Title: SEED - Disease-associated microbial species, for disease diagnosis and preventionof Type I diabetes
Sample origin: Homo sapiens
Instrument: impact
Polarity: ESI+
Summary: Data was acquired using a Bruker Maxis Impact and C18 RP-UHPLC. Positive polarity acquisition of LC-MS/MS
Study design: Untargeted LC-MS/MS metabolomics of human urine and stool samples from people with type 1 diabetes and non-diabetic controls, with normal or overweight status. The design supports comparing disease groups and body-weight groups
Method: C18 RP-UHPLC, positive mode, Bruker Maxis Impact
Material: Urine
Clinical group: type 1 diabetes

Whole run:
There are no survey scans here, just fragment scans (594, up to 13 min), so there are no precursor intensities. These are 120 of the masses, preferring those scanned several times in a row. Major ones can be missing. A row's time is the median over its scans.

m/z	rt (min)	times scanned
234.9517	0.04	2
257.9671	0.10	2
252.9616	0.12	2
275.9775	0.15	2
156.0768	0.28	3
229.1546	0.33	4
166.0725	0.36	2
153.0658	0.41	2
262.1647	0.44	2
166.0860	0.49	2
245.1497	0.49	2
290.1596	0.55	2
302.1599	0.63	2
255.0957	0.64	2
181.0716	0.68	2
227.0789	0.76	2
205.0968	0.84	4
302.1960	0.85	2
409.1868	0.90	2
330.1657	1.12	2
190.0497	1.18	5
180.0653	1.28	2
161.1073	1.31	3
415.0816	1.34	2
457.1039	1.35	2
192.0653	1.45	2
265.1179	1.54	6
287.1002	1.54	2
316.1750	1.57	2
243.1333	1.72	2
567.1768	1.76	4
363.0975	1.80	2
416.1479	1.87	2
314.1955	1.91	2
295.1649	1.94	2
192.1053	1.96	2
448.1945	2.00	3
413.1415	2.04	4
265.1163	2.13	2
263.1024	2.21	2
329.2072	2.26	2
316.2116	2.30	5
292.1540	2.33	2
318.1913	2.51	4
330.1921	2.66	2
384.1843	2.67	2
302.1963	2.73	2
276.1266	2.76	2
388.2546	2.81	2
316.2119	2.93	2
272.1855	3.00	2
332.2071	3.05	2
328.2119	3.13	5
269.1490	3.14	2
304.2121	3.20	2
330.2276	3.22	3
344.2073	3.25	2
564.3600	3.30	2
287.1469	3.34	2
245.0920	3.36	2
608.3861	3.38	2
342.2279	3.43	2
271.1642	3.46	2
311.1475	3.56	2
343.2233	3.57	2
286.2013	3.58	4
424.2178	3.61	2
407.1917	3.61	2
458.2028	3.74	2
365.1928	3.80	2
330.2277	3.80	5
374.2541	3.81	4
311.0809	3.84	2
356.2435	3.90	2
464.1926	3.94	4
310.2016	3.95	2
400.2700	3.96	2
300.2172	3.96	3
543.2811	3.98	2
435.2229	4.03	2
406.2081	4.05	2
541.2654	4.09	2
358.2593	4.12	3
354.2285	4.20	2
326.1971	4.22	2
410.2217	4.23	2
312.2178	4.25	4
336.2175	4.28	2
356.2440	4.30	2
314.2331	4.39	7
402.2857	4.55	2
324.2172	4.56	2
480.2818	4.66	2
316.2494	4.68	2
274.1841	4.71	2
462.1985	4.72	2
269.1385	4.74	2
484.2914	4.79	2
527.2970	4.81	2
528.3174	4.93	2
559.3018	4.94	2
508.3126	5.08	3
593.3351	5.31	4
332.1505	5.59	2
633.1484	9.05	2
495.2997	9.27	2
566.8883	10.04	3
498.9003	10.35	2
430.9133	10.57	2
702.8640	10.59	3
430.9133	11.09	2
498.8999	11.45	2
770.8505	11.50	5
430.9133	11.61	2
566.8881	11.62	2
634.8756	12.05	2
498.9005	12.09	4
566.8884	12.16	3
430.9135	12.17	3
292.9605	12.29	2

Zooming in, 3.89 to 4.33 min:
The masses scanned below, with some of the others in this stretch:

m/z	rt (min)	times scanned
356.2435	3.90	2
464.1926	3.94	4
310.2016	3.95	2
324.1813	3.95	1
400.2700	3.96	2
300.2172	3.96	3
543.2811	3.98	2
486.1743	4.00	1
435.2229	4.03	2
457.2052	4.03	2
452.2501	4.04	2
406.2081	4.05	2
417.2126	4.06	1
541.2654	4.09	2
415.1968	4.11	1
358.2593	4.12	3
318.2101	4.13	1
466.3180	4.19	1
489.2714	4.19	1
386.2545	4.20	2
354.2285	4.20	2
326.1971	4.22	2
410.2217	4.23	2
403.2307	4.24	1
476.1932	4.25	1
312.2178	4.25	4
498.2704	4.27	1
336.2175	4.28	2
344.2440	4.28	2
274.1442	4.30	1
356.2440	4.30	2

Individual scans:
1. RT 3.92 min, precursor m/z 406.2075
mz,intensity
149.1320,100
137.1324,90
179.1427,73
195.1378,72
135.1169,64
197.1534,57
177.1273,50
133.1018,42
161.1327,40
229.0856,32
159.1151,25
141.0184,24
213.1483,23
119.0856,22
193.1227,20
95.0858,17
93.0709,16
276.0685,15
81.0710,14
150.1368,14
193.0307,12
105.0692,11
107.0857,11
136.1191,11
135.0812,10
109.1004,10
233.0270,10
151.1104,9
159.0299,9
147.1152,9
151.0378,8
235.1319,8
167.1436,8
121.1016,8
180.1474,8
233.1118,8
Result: C18H32NO9+; most likely C18H28O9 as [M+NH4]+. No structure assigned. This scan alone may not settle the call. Confidence 0.76.
Fragment ions: 213.1483 = C12H21O3+ (loss of C6H11NO6) | 197.1534 = C12H21O2+ | 195.1378 = C12H19O2+ | 193.1227 = C12H17O2+ | 179.1427 = C12H19O+ | 177.1273 = C12H17O+ | 167.1436 = C11H19O+ | 161.1327 = C12H17+ | 149.1320 = C11H17+ | 141.0184 = C6H5O4+ | 137.1324 = C10H17+ | 135.1169 = C10H15+ | 135.0812 = C9H11O+ | 133.1018 = C10H13+ | 121.1016 = C9H13+ | 119.0856 = C9H11+ | 109.1004 = C8H13+ | 107.0857 = C8H11+ | 105.0692 = C8H9+ | 95.0858 = C7H11+

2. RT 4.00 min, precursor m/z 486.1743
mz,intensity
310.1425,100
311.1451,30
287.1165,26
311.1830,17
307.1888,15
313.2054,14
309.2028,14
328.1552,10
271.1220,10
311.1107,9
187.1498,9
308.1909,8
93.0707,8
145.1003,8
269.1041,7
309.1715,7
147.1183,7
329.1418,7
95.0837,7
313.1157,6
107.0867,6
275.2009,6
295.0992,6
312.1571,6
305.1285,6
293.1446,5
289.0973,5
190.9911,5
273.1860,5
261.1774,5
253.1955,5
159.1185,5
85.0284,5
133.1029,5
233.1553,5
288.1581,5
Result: Mass differences fit C6H8O6 to 310.1425. Fragments with one fitting formula: 145.1003 C11H13+, 93.0707 C7H9+.

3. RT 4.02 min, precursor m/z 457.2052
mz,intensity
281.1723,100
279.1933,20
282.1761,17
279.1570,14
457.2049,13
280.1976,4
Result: C20H34NaO10+; most likely C20H34O10 as [M+Na]+. No structure assigned. This ion alone may not settle the call. Confidence 0.85.
Fragment ions: 457.2049 = C20H34NaO10+ precursor | 281.1723 = C14H26NaO4+ (loss of C6H8O6) | 279.1933 = C15H28NaO3+ (loss of C5H6O7) | 279.1570 = C14H24NaO4+ (loss of C6H10O6)

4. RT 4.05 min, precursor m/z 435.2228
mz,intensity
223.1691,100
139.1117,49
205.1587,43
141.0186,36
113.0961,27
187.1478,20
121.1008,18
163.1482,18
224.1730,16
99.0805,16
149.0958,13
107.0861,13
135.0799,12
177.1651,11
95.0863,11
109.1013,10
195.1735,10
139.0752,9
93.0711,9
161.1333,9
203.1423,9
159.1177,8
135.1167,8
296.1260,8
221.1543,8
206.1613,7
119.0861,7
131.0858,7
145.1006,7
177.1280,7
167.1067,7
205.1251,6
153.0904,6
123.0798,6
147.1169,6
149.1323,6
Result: Elutes with scan 3, and the two masses fit one molecule, C20H34O10, as [M+Na]+ there and [M+H]+ here. That would make the ion C20H35O10+.
Fragment ions: 223.1691 = C14H23O2+ | 221.1543 = C14H21O2+ | 205.1587 = C14H21O+ | 203.1423 = C14H19O+ | 195.1735 = C13H23O+ | 187.1478 = C14H19+ | 177.1280 = C12H17O+ | 167.1067 = C10H15O2+ | 163.1482 = C12H19+ | 161.1333 = C12H17+ | 159.1177 = C12H15+ | 153.0904 = C9H13O2+ | 149.1323 = C11H17+ | 149.0958 = C10H13O+ | 147.1169 = C11H15+ | 145.1006 = C11H13+ | 141.0186 = C6H5O4+ | 139.1117 = C9H15O+ | 139.0752 = C8H11O2+ | 135.1167 = C10H15+ | 135.0799 = C9H11O+ | 131.0858 = C10H11+ | 123.0798 = C8H11O+ | 121.1008 = C9H13+ | 119.0861 = C9H11+ | 113.0961 = C7H13O+ | 109.1013 = C8H13+ | 107.0861 = C8H11+ | 99.0805 = C6H11O+ | 95.0863 = C7H11+

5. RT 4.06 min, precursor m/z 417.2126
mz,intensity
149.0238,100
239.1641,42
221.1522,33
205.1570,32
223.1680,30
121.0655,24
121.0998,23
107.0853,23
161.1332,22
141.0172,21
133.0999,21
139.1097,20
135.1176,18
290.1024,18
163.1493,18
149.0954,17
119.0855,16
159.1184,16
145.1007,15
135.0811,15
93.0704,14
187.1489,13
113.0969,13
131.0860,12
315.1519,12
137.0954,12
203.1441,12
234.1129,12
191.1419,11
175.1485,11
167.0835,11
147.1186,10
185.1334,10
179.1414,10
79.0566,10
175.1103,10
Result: Tentative composition C20H33O9+. Confidence 0.55.
Fragment ions: 239.1641 = C14H23O3+ (loss of C6H10O6) | 223.1680 = C14H23O2+ (loss of C6H10O7) | 203.1441 = C14H19O+ | 187.1489 = C14H19+ | 185.1334 = C14H17+ | 175.1485 = C13H19+ | 161.1332 = C12H17+ | 149.0954 = C10H13O+ | 149.0238 = C8H5O3+ | 145.1007 = C11H13+ | 137.0954 = C9H13O+ | 135.1176 = C10H15+ | 135.0811 = C9H11O+ | 131.0860 = C10H11+ | 121.0655 = C8H9O+ | 119.0855 = C9H11+ | 113.0969 = C7H13O+ | 107.0853 = C8H11+ | 93.0704 = C7H9+

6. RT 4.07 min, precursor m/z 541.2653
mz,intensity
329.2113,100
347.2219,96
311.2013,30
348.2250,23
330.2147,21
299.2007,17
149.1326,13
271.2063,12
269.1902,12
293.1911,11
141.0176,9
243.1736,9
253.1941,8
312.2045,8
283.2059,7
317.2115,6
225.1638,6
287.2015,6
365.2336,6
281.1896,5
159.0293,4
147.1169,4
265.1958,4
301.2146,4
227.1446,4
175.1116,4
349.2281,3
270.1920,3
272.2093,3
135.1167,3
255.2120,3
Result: Tentatively CC12CCC(OC3OC(C(=O)O)C(O)C(O)C3O)CC1CCC1C2C(=O)CC2(C)C1CCC2(O)C(=O)CO or a related isomer (C27H40O11, [M+H]+). Confidence 0.52. Class: Steroids and steroid derivatives.
Fragment ions: 365.2336 = C21H33O5+ (loss of C6H8O6) | 347.2219 = C21H31O4+ (loss of C6H10O7) | 329.2113 = C21H29O3+ | 317.2115 = C20H29O3+ | 311.2013 = C21H27O2+ | 299.2007 = C20H27O2+ | 293.1911 = C21H25O+ | 287.2015 = C19H27O2+ | 283.2059 = C20H27O+ | 281.1896 = C20H25O+ | 271.2063 = C19H27O+ | 269.1902 = C19H25O+ | 253.1941 = C19H25+ | 243.1736 = C17H23O+ | 225.1638 = C17H21+ | 159.0293 = C6H7O5+ | 149.1326 = C11H17+ | 147.1169 = C11H15+ | 141.0176 = C6H5O4+
Candidates for C27H40O11 [M+H]+, with the chance of each: CC12CCC(OC3OC(C(=O)O)C(O)C(O)C3O)CC1CCC1C2C(=O)CC2(C)C1CCC2(O)C(=O)CO 33% | CC12CCC(O)CC1CCC1C2C(=O)CC2(C)C1CCC2(O)C(=O)COC1OC(C(=O)O)C(O)C(O)C1O 23% | none of these 44%

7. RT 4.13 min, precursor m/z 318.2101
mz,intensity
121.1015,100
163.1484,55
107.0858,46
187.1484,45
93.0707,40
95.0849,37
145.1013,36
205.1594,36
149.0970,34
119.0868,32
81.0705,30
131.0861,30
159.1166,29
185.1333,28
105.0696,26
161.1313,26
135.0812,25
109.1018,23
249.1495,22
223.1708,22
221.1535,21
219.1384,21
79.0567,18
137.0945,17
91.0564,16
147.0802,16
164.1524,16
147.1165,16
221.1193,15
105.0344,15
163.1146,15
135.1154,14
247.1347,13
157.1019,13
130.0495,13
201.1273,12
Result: Tentative composition C16H32NO3S+. Confidence 0.50.
Fragment ions: 221.1535 = C14H21O2+ | 221.1193 = C10H21O3S+ (loss of C6H11N) | 205.1594 = C14H21O+ | 187.1484 = C14H19+ | 185.1333 = C14H17+ | 163.1484 = C12H19+ | 163.1146 = C8H19OS+ (loss of C8H13NO2) | 159.1166 = C12H15+ | 157.1019 = C12H13+ | 149.0970 = C10H13O+ | 147.1165 = C11H15+ | 147.0802 = C10H11O+ | 145.1013 = C11H13+ | 135.0812 = C9H11O+ | 131.0861 = C10H11+ | 121.1015 = C9H13+ | 109.1018 = C8H13+ | 107.0858 = C8H11+ | 105.0696 = C8H9+ | 105.0344 = C7H5O+ | 95.0849 = C7H11+ | 93.0707 = C7H9+ | 81.0705 = C6H9+

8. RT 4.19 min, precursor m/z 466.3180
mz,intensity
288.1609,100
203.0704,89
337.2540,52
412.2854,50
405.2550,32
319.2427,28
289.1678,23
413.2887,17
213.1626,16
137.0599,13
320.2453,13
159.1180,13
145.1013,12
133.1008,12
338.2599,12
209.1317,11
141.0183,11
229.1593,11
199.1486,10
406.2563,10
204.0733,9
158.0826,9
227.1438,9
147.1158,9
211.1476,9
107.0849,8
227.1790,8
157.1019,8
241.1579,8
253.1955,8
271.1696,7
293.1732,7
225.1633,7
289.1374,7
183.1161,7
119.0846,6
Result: Tentative composition C26H44NO6+. Confidence 0.59.
Fragment ions: 412.2854 = C26H38NO3+ (loss of 3 H2O) | 337.2540 = C24H33O+ | 319.2427 = C24H31+ | 293.1732 = C17H25O4+ (loss of C9H19NO2) | 289.1678 = C17H23NO3+• | 253.1955 = C19H25+ | 241.1579 = C17H21O+ | 229.1593 = C16H21O+ | 227.1790 = C17H23+ | 227.1438 = C16H19O+ | 225.1633 = C17H21+ | 213.1626 = C16H21+ | 211.1476 = C16H19+ | 209.1317 = C16H17+ | 203.0704 = C12H11O3+ | 199.1486 = C15H19+ | 183.1161 = C14H15+ | 157.1019 = C12H13+ | 145.1013 = C11H13+ | 141.0183 = C6H5O4+ | 137.0599 = C8H9O2+ | 133.1008 = C10H13+ | 119.0846 = C9H11+ | 107.0849 = C8H11+

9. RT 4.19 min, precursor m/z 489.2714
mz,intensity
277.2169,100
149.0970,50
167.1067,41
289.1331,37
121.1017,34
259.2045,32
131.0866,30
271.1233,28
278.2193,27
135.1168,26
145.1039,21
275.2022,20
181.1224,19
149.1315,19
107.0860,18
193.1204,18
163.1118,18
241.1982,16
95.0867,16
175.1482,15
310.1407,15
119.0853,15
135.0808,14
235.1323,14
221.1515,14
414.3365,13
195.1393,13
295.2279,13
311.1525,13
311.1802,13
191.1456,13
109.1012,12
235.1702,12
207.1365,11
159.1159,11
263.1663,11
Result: C24H41O10+; most likely C24H40O10 as [M+H]+. No structure assigned. Confidence 0.73. Class: Fatty Acyls.
Fragment ions: 310.1407 = C16H22O6+• | 295.2279 = C18H31O3+ (loss of C6H10O7) | 277.2169 = C18H29O2+ | 259.2045 = C18H27O+ | 235.1702 = C15H23O2+ | 235.1323 = C14H19O3+ | 181.1224 = C11H17O2+ | 175.1482 = C13H19+ | 167.1067 = C10H15O2+ | 163.1118 = C11H15O+ | 159.1159 = C12H15+ | 149.1315 = C11H17+ | 149.0970 = C10H13O+ | 135.1168 = C10H15+ | 135.0808 = C9H11O+ | 121.1017 = C9H13+ | 119.0853 = C9H11+ | 109.1012 = C8H13+ | 107.0860 = C8H11+

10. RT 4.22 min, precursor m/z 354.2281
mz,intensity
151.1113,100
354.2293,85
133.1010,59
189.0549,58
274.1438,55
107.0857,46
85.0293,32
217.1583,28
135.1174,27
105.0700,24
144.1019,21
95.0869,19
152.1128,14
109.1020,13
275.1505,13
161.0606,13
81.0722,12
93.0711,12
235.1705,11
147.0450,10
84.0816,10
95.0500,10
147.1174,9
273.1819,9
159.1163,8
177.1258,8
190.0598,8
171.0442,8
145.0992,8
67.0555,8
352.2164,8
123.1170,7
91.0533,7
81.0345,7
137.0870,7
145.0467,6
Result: Tentative composition C19H32NO5+. Confidence 0.70.
Fragment ions: 354.2293 = C19H32NO5+ precursor | 275.1505 = C16H21NO3+• | 274.1438 = C16H20NO3+ | 235.1705 = C15H23O2+ (loss of C4H9NO3) | 217.1583 = C15H21O+ (loss of C4H11NO4) | 189.0549 = C11H9O3+ | 171.0442 = C11H7O2+ | 161.0606 = C10H9O2+ | 159.1163 = C12H15+ (loss of C7H17NO5) | 151.1113 = C10H15O+ | 147.1174 = C11H15+ | 147.0450 = C9H7O2+ | 144.1019 = C7H14NO2+ | 135.1174 = C10H15+ | 133.1010 = C10H13+ | 123.1170 = C9H15+ | 109.1020 = C8H13+ | 107.0857 = C8H11+ | 105.0700 = C8H9+ | 95.0500 = C6H7O+ | 91.0533 = C7H7+ | 85.0293 = C4H5O2+ | 84.0816 = C5H10N+
Candidates, with the chance of each: CCC=CCC1C(=O)CCC1CC(=O)OC(CC(=O)[O-])C[N+](C)(C)C as [M+H]+ (in silico) 12% | C=C(C)C(=O)OC12CC3CC(CC(OC(=O)OC(C)(C)C)(C3)C1)C2 as [M+NH4]+ 9% | none of these 79%

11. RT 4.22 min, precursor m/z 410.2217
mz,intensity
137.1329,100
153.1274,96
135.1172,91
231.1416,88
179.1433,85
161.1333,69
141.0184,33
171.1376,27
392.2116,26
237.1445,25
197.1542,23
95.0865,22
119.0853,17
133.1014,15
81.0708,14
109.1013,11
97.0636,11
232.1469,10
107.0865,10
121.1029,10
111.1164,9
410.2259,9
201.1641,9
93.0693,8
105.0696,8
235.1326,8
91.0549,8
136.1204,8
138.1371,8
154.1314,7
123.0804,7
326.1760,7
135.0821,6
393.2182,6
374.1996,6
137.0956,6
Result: Tentative composition C18H36NO7S+. This scan alone may not settle the call. Confidence 0.82.
Fragment ions: 392.2116 = C18H34NO6S+ (loss of H2O) | 374.1996 = C18H32NO5S+ (loss of 2 H2O) | 231.1416 = C12H23O2S+ (loss of C6H13NO5) | 201.1641 = C15H21+ | 197.1542 = C12H21O2+ | 179.1433 = C12H19O+ | 171.1376 = C10H19O2+ | 161.1333 = C12H17+ | 153.1274 = C10H17O+ | 141.0184 = C6H5O4+ | 137.1329 = C10H17+ | 137.0956 = C9H13O+ | 135.1172 = C10H15+ | 133.1014 = C10H13+ | 123.0804 = C8H11O+ | 119.0853 = C9H11+ | 111.1164 = C8H15+ | 109.1013 = C8H13+ | 107.0865 = C8H11+ | 105.0696 = C8H9+ | 95.0865 = C7H11+ | 93.0693 = C7H9+ | 91.0549 = C7H7+ | 81.0708 = C6H9+

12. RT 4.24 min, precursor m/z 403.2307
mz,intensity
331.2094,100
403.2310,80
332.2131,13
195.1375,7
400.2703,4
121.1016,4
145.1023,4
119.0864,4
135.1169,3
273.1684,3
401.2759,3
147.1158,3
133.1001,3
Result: Tentative composition C18H36NaO8+. Confidence 0.73.
Fragment ions: 403.2310 = C18H36NaO8+ precursor | 331.2094 = C15H32NaO6+ (loss of C3H4O2) | 195.1375 = C12H19O2+
Candidates for C18H36O8 [M+Na]+, with the chance of each: CCC(C)COCCOCCOCCOCCOCCOCCC(=O)O 26% | CCCCCOCCOCCOCCOCCOCCOCCC(=O)O 7% | CC(O)COC(C)COC(C)COC(C)COC(C)COCCC(=O)O 5% | CC(O)COC(C)COC(C)COC(C)COC(C)COC(C)C(=O)O (in silico) 5% | none of these 57%

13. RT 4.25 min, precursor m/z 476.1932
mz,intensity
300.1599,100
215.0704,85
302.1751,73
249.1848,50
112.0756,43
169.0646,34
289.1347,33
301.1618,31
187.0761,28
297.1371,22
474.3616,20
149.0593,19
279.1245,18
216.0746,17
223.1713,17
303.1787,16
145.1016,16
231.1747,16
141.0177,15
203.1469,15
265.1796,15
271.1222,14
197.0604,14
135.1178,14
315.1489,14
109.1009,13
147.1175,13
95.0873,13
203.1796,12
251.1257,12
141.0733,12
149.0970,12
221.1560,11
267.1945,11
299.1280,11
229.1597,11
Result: Mass differences fit C6H8O6 to 300.1599. Fragments with one fitting formula: 149.0970 C10H13O+, 147.1175 C11H15+, 145.1016 C11H13+, 109.1009 C8H13+.

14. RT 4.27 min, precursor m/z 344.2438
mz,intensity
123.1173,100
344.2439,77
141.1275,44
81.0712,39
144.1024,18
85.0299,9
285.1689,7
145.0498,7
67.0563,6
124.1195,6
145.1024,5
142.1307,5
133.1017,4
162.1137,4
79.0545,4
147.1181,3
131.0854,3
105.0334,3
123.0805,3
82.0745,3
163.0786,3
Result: C18H34NO5+; most likely C18H33NO5 as [M+H]+. No structure assigned. Confidence 0.83.
Fragment ions: 344.2439 = C18H34NO5+ precursor | 285.1689 = C15H25O5+ (loss of C3H9N) | 145.0498 = C6H9O4+ (loss of C12H25NO) | 144.1024 = C7H14NO2+ | 141.1275 = C9H17O+ | 133.1017 = C10H13+ | 123.1173 = C9H15+

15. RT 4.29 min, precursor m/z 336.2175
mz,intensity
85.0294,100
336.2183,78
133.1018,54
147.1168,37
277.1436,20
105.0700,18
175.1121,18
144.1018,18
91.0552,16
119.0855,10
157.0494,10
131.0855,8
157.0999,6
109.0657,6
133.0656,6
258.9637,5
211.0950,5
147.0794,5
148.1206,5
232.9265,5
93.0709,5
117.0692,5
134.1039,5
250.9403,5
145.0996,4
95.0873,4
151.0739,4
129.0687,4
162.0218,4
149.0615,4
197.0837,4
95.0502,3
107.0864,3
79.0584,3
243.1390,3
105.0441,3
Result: Tentatively the lipid CAR 12:4 (C19H29NO4, [M+H]+). Confidence 0.61.
Fragment ions: 336.2183 = C19H30NO4+ precursor | 277.1436 = C16H21O4+ (loss of C3H9N) | 175.1121 = C12H15O+ (loss of C7H15NO3) | 157.0494 = C7H9O4+ (loss of C12H21N) | 147.1168 = C11H15+ (loss of C8H15NO4) | 144.1018 = C7H14NO2+ (loss of C12H16O2) | 133.1018 = C10H13+ | 133.0656 = C9H9O+ | 131.0855 = C10H11+ | 119.0855 = C9H11+ | 117.0692 = C9H9+ | 109.0657 = C7H9O+ | 105.0700 = C8H9+ | 85.0294 = C4H5O2+

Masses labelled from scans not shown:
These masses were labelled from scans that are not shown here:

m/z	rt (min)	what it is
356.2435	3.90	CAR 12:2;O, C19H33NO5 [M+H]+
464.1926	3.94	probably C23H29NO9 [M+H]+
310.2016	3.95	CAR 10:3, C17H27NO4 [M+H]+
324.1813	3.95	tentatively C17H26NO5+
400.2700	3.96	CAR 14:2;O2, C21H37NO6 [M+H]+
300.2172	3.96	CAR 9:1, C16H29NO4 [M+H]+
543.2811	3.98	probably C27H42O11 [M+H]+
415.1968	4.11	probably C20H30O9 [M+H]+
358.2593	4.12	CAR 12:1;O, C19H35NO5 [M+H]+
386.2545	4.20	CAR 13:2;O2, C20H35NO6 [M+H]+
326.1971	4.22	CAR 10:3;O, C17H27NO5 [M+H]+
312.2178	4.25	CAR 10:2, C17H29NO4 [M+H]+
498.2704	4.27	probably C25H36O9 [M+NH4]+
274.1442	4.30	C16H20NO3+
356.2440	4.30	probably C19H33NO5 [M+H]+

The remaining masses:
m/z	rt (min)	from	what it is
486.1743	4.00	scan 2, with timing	probably [M+Na]+ of the molecule that gives 464.1926 (C23H29NO9)
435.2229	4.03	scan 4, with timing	probably [M+H]+ of the molecule that gives 457.2052 (C20H34O10)
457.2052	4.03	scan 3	probably C20H34O10 [M+Na]+
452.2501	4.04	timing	probably [M+NH4]+ of the molecule that gives 457.2052 (C20H34O10)
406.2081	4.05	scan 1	probably C18H28O9 [M+NH4]+
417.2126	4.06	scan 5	tentatively C20H33O9+
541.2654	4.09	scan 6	tentatively CC12CCC(OC3OC(C(=O)O)C(O)C(O)C3O)CC1CCC1C2C(=O)CC2(C)C1CCC2(O)C(=O)CO or an isomer, C27H40O11 [M+H]+
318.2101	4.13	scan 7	tentatively C16H32NO3S+
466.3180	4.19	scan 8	tentatively C26H44NO6+
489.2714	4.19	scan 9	probably C24H40O10 [M+H]+
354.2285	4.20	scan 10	tentatively C19H32NO5+
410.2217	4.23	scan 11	tentatively C18H36NO7S+
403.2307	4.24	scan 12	tentatively C18H36NaO8+
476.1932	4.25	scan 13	unassigned
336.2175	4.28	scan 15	tentatively CAR 12:4, C19H29NO4 [M+H]+
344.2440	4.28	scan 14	probably C18H33NO5 [M+H]+

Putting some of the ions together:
- At 3.94 min, 2 masses probably come from one molecule, C23H29NO9: 464.1926 [M+H]+ and 486.1743 [M+Na]+.
- At 4.03 min, 3 masses probably come from one molecule, C20H34O10: 457.2052 [M+Na]+, 435.2229 [M+H]+ and 452.2501 [M+NH4]+.